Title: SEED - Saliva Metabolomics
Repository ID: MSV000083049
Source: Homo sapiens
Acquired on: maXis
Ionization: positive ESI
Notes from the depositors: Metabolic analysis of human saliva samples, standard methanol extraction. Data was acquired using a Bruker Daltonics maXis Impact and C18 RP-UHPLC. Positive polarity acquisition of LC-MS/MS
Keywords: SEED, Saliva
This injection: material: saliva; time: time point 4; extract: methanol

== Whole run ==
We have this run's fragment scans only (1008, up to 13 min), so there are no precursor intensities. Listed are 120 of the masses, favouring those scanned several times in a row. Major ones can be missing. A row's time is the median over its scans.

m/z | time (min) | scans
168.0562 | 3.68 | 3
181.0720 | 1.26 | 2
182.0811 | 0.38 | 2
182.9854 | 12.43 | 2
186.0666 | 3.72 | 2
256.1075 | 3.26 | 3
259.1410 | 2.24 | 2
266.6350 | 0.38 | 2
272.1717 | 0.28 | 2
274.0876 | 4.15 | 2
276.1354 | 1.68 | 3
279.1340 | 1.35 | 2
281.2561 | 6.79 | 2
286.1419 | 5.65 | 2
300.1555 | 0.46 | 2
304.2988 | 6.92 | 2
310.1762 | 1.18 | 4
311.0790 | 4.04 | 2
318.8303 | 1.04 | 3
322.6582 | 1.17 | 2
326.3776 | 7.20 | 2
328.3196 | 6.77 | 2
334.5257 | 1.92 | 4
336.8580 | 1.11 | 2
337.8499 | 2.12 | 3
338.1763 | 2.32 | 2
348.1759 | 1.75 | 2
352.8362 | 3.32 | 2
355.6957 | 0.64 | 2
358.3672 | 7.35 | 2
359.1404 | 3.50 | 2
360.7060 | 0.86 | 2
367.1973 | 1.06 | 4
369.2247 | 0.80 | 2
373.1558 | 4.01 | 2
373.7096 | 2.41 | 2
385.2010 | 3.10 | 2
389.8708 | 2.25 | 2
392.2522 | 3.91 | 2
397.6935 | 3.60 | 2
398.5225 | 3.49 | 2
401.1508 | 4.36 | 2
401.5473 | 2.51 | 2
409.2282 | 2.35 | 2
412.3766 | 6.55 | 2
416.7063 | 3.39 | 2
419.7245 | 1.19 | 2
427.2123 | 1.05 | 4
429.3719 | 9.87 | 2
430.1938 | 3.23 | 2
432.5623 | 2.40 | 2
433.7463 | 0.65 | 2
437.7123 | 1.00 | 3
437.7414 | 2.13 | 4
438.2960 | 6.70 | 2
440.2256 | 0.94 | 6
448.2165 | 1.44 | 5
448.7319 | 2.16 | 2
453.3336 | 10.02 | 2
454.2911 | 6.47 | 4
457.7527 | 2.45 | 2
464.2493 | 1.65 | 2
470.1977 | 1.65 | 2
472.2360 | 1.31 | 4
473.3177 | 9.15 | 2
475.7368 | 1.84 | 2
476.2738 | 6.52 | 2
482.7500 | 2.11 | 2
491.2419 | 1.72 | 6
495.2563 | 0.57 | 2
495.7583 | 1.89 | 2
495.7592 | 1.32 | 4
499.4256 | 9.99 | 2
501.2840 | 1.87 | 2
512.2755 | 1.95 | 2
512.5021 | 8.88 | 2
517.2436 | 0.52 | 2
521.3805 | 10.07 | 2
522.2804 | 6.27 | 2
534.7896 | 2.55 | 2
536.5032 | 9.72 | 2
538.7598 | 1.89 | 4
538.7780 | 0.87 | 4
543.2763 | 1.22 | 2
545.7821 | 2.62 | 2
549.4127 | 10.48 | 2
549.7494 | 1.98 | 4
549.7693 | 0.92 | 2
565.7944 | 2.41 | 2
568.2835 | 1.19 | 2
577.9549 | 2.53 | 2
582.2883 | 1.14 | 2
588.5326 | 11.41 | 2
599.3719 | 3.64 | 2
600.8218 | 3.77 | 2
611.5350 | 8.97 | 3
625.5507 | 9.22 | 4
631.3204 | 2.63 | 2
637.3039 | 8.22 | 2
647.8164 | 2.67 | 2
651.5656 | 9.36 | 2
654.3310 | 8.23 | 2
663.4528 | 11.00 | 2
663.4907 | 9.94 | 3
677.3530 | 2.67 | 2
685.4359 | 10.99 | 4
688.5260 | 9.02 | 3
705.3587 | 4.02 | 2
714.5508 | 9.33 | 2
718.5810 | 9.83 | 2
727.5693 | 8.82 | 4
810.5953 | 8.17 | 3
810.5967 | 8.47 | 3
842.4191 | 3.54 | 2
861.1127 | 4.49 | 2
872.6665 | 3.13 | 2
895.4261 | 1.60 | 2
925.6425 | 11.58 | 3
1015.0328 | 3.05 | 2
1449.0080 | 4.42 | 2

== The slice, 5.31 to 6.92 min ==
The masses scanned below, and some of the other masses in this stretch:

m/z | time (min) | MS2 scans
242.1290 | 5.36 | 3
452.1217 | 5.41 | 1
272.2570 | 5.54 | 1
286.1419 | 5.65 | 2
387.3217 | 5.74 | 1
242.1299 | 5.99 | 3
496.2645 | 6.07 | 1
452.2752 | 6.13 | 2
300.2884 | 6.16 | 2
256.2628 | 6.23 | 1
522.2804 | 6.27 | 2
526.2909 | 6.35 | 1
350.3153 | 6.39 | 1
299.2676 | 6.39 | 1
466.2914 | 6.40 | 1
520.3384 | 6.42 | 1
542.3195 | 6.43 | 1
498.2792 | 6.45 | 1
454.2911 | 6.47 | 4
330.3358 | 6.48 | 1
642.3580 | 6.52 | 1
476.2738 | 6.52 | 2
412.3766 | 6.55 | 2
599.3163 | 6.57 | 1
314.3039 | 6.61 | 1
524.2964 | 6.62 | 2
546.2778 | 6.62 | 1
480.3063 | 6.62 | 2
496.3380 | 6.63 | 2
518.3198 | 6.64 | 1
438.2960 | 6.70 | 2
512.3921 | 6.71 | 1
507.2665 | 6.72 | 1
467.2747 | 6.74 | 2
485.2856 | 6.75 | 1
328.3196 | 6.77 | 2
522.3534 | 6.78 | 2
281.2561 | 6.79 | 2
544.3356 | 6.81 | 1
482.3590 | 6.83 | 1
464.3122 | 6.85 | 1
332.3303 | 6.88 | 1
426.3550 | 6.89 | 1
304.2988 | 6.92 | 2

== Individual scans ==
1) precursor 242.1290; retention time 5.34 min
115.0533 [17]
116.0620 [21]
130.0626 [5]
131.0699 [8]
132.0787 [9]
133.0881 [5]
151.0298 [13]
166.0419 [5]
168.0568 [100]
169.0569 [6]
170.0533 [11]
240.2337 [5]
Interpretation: Likely threo-Dihydrobupropion, CC(NC(C)(C)C)C(O)c1cccc(Cl)c1 or a close isomer (C13H20ClNO, [M+H]+). Confidence 0.89. Class: Benzene and substituted derivatives.
Annotated peaks: m/z 115.0533 C9H7+; m/z 168.0568 C9H11ClN+
Chance of each structure for C13H20ClNO [M+H]+: threo-Dihydrobupropion, CC(NC(C)(C)C)C(O)c1cccc(Cl)c1 (45%); other (55%)

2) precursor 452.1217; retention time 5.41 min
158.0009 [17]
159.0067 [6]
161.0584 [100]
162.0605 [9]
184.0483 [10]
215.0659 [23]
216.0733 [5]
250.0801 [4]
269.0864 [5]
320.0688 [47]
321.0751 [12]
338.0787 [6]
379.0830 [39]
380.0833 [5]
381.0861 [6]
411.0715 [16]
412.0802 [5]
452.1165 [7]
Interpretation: Formula: undetermined. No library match.

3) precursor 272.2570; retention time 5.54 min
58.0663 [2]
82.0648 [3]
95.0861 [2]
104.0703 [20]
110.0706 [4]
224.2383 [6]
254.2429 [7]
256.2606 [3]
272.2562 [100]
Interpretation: Ion C16H34NO2+, likely [M+H]+ of C16H33NO2; structure open. Confidence 0.79.
Annotated peaks: m/z 82.0648 C5H8N+; m/z 95.0861 C7H11+; m/z 104.0703 C4H10NO2+; m/z 224.2383 C15H30N+; m/z 272.2562 C16H34NO2+ (precursor)

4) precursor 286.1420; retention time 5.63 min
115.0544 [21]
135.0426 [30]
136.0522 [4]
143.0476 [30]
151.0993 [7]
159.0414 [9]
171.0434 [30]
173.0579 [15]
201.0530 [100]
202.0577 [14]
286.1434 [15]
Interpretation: [M+H]+, C17H19NO3, O=C(C=CC=Cc1ccc2c(c1)OCO2)N1CCCCC1, Piperine [level 2]. (Alkaloids and derivatives).
Annotated peaks: m/z 115.0544 C9H7+; m/z 135.0426 C8H7O2+; m/z 143.0476 C10H7O+; m/z 171.0434 C11H7O2+; m/z 173.0579 C11H9O2+ (piece *C=CC=Cc1ccc2c(c1)OCO2); m/z 201.0530 C12H9O3+ (piece *C(=O)C=CC=Cc1ccc2c(c1)OCO2); m/z 286.1434 C17H20NO3+ (precursor)

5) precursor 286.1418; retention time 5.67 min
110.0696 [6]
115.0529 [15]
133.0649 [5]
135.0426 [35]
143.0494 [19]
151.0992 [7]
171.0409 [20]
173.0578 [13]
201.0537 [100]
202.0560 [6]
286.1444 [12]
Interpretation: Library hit: Piperine; C17H19NO3; [M+H]+; C(=O)(C=CC=Cc1ccc2c(c1)OCO2)N1CCCCC1. Belongs to Alkaloids and derivatives.
Annotated peaks: m/z 115.0529 C9H7+; m/z 135.0426 C8H7O2+; m/z 143.0494 C10H7O+; m/z 173.0578 C11H9O2+ (piece *C=CC=Cc1ccc2c(c1)OCO2); m/z 201.0537 C12H9O3+ (piece *C(=O)C=CC=Cc1ccc2c(c1)OCO2); m/z 286.1444 C17H20NO3+ (precursor)

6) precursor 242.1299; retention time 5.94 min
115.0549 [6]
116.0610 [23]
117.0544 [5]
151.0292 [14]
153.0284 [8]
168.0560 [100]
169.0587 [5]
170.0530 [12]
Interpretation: threo-Dihydrobupropion, CC(NC(C)(C)C)C(O)c1cccc(Cl)c1 or a close isomer (C13H20ClNO, [M+H]+). Confidence 0.91. Class: Benzene and substituted derivatives.
Annotated peaks: m/z 115.0549 C9H7+; m/z 168.0560 C9H11ClN+
Chance of each structure for C13H20ClNO [M+H]+: threo-Dihydrobupropion, CC(NC(C)(C)C)C(O)c1cccc(Cl)c1 (46%); other (54%)

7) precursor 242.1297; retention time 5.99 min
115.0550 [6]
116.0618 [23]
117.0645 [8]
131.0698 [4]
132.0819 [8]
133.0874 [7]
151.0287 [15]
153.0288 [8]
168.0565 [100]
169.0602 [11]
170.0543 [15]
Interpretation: threo-Dihydrobupropion, CC(NC(C)(C)C)C(O)c1cccc(Cl)c1 or a close isomer (C13H20ClNO, [M+H]+). Confidence 0.90. Class: Benzene and substituted derivatives.
Annotated peaks: m/z 115.0550 C9H7+; m/z 168.0565 C9H11ClN+
Chance of each structure for C13H20ClNO [M+H]+: threo-Dihydrobupropion, CC(NC(C)(C)C)C(O)c1cccc(Cl)c1 (46%); other (54%)

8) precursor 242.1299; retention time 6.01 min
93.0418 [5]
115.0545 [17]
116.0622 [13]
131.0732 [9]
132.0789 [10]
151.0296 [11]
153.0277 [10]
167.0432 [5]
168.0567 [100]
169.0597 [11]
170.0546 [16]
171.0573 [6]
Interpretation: [M+H]+ of C13H20ClNO; best candidate, uncertain: threo-Dihydrobupropion, CC(NC(C)(C)C)C(O)c1cccc(Cl)c1. Confidence 0.62. Class: Benzene and substituted derivatives.
Annotated peaks: m/z 115.0545 C9H7+; m/z 168.0567 C9H11ClN+
Chance of each structure for C13H20ClNO [M+H]+: threo-Dihydrobupropion, CC(NC(C)(C)C)C(O)c1cccc(Cl)c1 (62%); other (38%)

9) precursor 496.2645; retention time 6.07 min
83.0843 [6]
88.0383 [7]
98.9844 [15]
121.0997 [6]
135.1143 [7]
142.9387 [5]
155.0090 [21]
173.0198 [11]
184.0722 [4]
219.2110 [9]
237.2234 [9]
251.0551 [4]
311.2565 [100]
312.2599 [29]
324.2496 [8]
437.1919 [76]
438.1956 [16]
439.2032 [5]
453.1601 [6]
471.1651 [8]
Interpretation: The ion is C22H43NO9P+. Confidence 0.99. Class: Glycerophospholipids.
Annotated peaks: m/z 83.0843 C6H11+; m/z 88.0383 C3H6NO2+; m/z 98.9844 H4O4P+; m/z 121.0997 C9H13+; m/z 155.0090 C3H8O5P+; m/z 173.0198 C3H10O6P+; m/z 184.0722 C5H15NO4P+; m/z 219.2110 C16H27+; m/z 251.0551 C12H11O6+; m/z 311.2565 C19H35O3+; m/z 324.2496 C19H34NO3+; m/z 437.1919 C19H34O9P+

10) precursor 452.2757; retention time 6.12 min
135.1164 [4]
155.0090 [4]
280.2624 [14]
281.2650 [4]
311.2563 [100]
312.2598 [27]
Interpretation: lysophosphatidylethanolamine; LPE 16:1; C21H42NO7P; [M+H]+.
Annotated peaks: m/z 135.1164 C10H15+; m/z 155.0090 C3H8O5P+; m/z 280.2624 C18H34NO+; m/z 311.2563 C19H35O3+

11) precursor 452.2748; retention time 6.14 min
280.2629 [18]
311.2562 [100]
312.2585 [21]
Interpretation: Level 3: LPE 16:1 | C21H42NO7P | [M+H]+.
Annotated peaks: m/z 280.2629 C18H34NO+; m/z 311.2562 C19H35O3+

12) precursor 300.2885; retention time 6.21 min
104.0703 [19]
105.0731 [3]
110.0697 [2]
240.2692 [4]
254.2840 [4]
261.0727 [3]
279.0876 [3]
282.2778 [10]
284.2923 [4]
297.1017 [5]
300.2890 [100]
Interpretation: Ion C18H38NO2+, likely [M+H]+ of C18H37NO2; structure open. Confidence 0.94.
Annotated peaks: m/z 104.0703 C4H10NO2+; m/z 240.2692 C16H34N+; m/z 254.2840 C17H36N+; m/z 282.2778 C18H36NO+; m/z 300.2890 C18H38NO2+ (precursor)

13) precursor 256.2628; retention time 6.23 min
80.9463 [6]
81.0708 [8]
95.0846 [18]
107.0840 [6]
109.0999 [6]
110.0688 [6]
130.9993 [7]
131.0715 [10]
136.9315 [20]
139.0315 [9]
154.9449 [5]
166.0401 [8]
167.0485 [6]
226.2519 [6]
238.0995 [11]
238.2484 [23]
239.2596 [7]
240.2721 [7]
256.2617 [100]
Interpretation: The ion is C16H34NO+. A better scan would help confirm this.

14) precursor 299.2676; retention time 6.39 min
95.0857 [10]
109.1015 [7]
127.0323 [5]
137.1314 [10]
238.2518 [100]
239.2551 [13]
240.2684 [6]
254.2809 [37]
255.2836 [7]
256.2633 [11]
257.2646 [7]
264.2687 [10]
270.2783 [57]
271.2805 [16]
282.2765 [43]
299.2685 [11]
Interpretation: Neutral losses: HNCO to 256.2633. Fragments with one fitting formula: 109.1015 C8H13+, 95.0857 C7H11+. Formula: undetermined. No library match.

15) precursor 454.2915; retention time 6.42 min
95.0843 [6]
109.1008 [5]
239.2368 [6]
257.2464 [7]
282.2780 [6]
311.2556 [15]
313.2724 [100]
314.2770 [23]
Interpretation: lysophosphatidylethanolamine; LPE 16:0; C21H44NO7P; [M+H]+.
Annotated peaks: m/z 95.0843 C7H11+; m/z 109.1008 C8H13+; m/z 239.2368 C16H31O+; m/z 257.2464 C16H33O2+; m/z 282.2780 C18H36NO+; m/z 311.2556 C19H35O3+; m/z 313.2724 C19H37O3+

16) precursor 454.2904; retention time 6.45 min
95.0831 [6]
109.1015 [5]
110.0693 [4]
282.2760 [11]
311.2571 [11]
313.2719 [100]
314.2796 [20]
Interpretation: LPE 16:0, C21H44NO7P, [M+H]+; lysophosphatidylethanolamine by its class-specific fragments.
Annotated peaks: m/z 109.1015 C8H13+; m/z 282.2760 C18H36NO+; m/z 311.2571 C19H35O3+; m/z 313.2719 C19H37O3+

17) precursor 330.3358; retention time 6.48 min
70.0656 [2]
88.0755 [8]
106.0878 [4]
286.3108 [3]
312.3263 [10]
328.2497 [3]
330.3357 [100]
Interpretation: The ion is C20H44NO2+. Confidence 1.00.
Annotated peaks: m/z 286.3108 C18H40NO+; m/z 312.3263 C20H42NO+; m/z 330.3357 C20H44NO2+ (precursor)

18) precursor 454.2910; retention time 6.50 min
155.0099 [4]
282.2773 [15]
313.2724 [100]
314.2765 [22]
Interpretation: Level 3: LPE 16:0 | C21H44NO7P | [M+H]+.
Annotated peaks: m/z 155.0099 C3H8O5P+; m/z 282.2773 C18H36NO+; m/z 313.2724 C19H37O3+

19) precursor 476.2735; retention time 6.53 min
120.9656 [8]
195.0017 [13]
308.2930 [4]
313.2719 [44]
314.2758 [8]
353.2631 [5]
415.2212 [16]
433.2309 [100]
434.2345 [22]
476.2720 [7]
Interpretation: Appears at about the same time as scan 15, and the two masses fit one molecule, C21H44NO7P, as [M+H]+ there and [M+Na]+ here. [M+Na]+ of LPE 16:0, C21H44NO7P; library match, given at the level the spectrum supports. Compound class: lysophosphatidylethanolamine.
Annotated peaks: m/z 195.0017 C3H9NaO6P+; m/z 313.2719 C19H37O3+; m/z 353.2631 C19H38NaO4+; m/z 415.2212 C19H37NaO6P+; m/z 433.2309 C19H39NaO7P+; m/z 476.2720 C21H44NNaO7P+ (precursor)

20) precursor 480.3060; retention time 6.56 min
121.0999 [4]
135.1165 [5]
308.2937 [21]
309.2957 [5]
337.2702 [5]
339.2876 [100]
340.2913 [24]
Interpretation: lysophosphatidylethanolamine; LPE 18:1; C23H46NO7P; [M+H]+.
Annotated peaks: m/z 121.0999 C9H13+; m/z 135.1165 C10H15+; m/z 308.2937 C20H38NO+; m/z 337.2702 C21H37O3+; m/z 339.2876 C21H39O3+

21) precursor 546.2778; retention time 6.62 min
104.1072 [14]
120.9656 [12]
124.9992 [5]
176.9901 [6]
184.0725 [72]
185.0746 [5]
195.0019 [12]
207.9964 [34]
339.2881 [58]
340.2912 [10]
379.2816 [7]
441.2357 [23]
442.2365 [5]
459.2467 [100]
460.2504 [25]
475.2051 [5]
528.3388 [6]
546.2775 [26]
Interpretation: [M+Na]+ of LPS 18:1, C24H46NO9P. Confidence 0.92.
Annotated peaks: m/z 104.1072 C5H14NO+; m/z 195.0019 C3H9NaO6P+; m/z 207.9964 C3H8NNaO6P+; m/z 475.2051 C20H37NaO9P+; m/z 546.2775 C24H46NNaO9P+ (precursor)

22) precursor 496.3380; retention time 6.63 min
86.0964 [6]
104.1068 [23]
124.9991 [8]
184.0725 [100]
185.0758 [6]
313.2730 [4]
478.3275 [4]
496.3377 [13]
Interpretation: LPC 16:0, C24H50NO7P, [M+H]+; lysophosphatidylcholine by its class-specific fragments.
Annotated peaks: m/z 86.0964 C5H12N+; m/z 104.1068 C5H14NO+; m/z 124.9991 C2H6O4P+; m/z 184.0725 C5H15NO4P+; m/z 313.2730 C19H37O3+; m/z 478.3275 C24H49NO6P+; m/z 496.3377 C24H51NO7P+ (precursor)

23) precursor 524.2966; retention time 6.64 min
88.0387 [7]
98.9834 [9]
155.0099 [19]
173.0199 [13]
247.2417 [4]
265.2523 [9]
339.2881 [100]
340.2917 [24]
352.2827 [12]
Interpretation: Comes out with scan 21, and the two masses fit one molecule, C24H46NO9P, as [M+Na]+ there and [M+H]+ here. Tentative: LPS 18:1 (C24H46NO9P, [M+H]+). Double-bond position and branching are not determined. Belongs to lysophosphatidylserine.
Annotated peaks: m/z 88.0387 C3H6NO2+; m/z 98.9834 H4O4P+; m/z 155.0099 C3H8O5P+; m/z 173.0199 C3H10O6P+; m/z 265.2523 C18H33O+; m/z 339.2881 C21H39O3+; m/z 352.2827 C21H38NO3+

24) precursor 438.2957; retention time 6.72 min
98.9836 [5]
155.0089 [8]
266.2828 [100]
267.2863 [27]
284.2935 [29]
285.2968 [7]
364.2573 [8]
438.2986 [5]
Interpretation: [M+H]+ of C21H44NO6P. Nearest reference: LPE O-16:1; the fit is partial. Compound class: ether lysophosphatidylethanolamine.
Annotated peaks: m/z 98.9836 H4O4P+; m/z 155.0089 C3H8O5P+; m/z 266.2828 C18H36N+; m/z 284.2935 C18H38NO+; m/z 364.2573 C18H39NO4P+; m/z 438.2986 C21H45NO6P+ (precursor)

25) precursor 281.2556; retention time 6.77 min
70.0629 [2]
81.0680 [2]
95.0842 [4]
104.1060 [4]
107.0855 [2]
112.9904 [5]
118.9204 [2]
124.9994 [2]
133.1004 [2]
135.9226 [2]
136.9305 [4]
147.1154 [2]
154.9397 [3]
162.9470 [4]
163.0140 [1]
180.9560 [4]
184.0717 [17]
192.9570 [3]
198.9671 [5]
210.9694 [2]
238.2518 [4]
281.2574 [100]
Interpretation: Fragments with one fitting formula: 104.1060 C5H14NO+. Often a marker: 104.1060 (choline); isomers are possible. Formula: undetermined. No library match.

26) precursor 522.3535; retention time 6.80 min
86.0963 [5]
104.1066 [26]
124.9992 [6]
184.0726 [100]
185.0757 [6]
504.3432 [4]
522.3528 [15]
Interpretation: [M+H]+ of LPC 18:1, C26H52NO7P (rule-based lipid annotation).
Annotated peaks: m/z 86.0963 C5H12N+; m/z 104.1066 C5H14NO+; m/z 124.9992 C2H6O4P+; m/z 184.0726 C5H15NO4P+; m/z 504.3432 C26H51NO6P+; m/z 522.3528 C26H53NO7P+ (precursor)

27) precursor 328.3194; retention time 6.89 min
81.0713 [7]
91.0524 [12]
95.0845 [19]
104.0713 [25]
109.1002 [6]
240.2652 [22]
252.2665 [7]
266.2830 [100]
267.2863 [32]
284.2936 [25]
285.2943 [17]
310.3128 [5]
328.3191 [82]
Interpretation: The ion is C20H42NO2+. Confidence 0.99.
Annotated peaks: m/z 95.0845 C7H11+; m/z 104.0713 C4H10NO2+; m/z 109.1002 C8H13+; m/z 252.2665 C17H34N+; m/z 266.2830 C18H36N+; m/z 284.2936 C18H38NO+; m/z 328.3191 C20H42NO2+ (precursor)

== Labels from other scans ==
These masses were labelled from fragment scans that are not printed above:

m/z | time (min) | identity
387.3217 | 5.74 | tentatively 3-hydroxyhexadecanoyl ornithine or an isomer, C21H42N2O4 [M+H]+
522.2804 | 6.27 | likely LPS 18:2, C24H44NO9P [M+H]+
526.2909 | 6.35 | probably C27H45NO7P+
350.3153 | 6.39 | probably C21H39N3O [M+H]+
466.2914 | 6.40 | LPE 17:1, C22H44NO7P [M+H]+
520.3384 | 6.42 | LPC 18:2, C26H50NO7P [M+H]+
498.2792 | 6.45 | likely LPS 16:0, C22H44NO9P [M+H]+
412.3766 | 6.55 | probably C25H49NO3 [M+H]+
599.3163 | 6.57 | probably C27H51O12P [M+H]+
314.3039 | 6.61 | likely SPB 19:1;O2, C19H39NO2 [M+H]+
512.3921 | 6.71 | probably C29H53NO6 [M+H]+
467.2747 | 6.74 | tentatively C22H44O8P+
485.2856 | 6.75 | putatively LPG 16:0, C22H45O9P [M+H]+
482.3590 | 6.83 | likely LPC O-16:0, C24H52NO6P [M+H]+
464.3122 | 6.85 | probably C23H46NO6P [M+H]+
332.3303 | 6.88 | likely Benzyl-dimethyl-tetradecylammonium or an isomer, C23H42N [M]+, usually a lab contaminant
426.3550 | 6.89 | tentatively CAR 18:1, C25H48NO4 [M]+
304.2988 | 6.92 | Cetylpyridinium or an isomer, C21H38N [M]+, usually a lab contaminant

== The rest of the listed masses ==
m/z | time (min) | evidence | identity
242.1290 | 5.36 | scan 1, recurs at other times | likely threo-Dihydrobupropion or an isomer, C13H20ClNO [M+H]+ (perhaps background, or a peak's tail)
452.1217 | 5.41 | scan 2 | unlabelled
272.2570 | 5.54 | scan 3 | probably C16H33NO2 [M+H]+
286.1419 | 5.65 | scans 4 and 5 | putatively Piperine, C17H19NO3 [M+H]+
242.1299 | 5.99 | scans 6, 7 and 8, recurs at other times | threo-Dihydrobupropion or an isomer, C13H20ClNO [M+H]+ (perhaps background, or a peak's tail)
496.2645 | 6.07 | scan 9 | C22H43NO9P+
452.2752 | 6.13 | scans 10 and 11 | LPE 16:1, C21H42NO7P [M+H]+
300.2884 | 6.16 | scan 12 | probably C18H37NO2 [M+H]+
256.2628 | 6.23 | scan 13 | probably C16H34NO+
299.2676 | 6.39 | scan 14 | unlabelled
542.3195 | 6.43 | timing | probably [M+Na]+ of the molecule that gives 520.3384 (LPC 18:2)
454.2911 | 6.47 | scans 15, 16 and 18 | LPE 16:0, C21H44NO7P [M+H]+
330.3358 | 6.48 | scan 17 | C20H44NO2+
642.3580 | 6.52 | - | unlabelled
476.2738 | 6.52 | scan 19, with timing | probably [M+Na]+ of the molecule that gives 454.2911 (LPE 16:0)
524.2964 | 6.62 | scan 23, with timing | probably [M+H]+ of the molecule that gives 546.2778 (LPS 18:1)
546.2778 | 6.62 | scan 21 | LPS 18:1, C24H46NO9P [M+Na]+
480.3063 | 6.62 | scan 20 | LPE 18:1, C23H46NO7P [M+H]+
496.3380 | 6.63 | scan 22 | LPC 16:0, C24H50NO7P [M+H]+
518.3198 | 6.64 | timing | probably [M+Na]+ of the molecule that gives 496.3380 (LPC 16:0)
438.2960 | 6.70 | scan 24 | tentatively LPE O-16:1 or an isomer, C21H44NO6P [M+H]+
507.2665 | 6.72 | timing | probably [M+Na]+ of the molecule that gives 485.2856 (putatively LPG 16:0)
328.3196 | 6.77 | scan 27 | C20H42NO2+
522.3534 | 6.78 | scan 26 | LPC 18:1, C26H52NO7P [M+H]+
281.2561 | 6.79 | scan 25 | unlabelled
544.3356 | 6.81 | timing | probably [M+Na]+ of the molecule that gives 522.3534 (LPC 18:1)

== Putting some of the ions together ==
- At 6.42 min, 2 masses probably come from one molecule, LPC 18:2 (C26H50NO7P): 520.3384 [M+H]+ and 542.3195 [M+Na]+.
- At 6.47 min, 2 masses probably come from one molecule, LPE 16:0 (C21H44NO7P): 454.2911 [M+H]+ and 476.2738 [M+Na]+.
- At 6.62 min, 2 masses probably come from one molecule, LPS 18:1 (C24H46NO9P): 546.2778 [M+Na]+ and 524.2964 [M+H]+.
- At 6.63 min, 2 masses probably come from one molecule, LPC 16:0 (C24H50NO7P): 496.3380 [M+H]+ and 518.3198 [M+Na]+.
- At 6.75 min, 2 masses probably come from one molecule, putatively LPG 16:0 (C22H45O9P): 485.2856 [M+H]+ and 507.2665 [M+Na]+.
- At 6.78 min, 2 masses probably come from one molecule, LPC 18:1 (C26H52NO7P): 522.3534 [M+H]+ and 544.3356 [M+Na]+.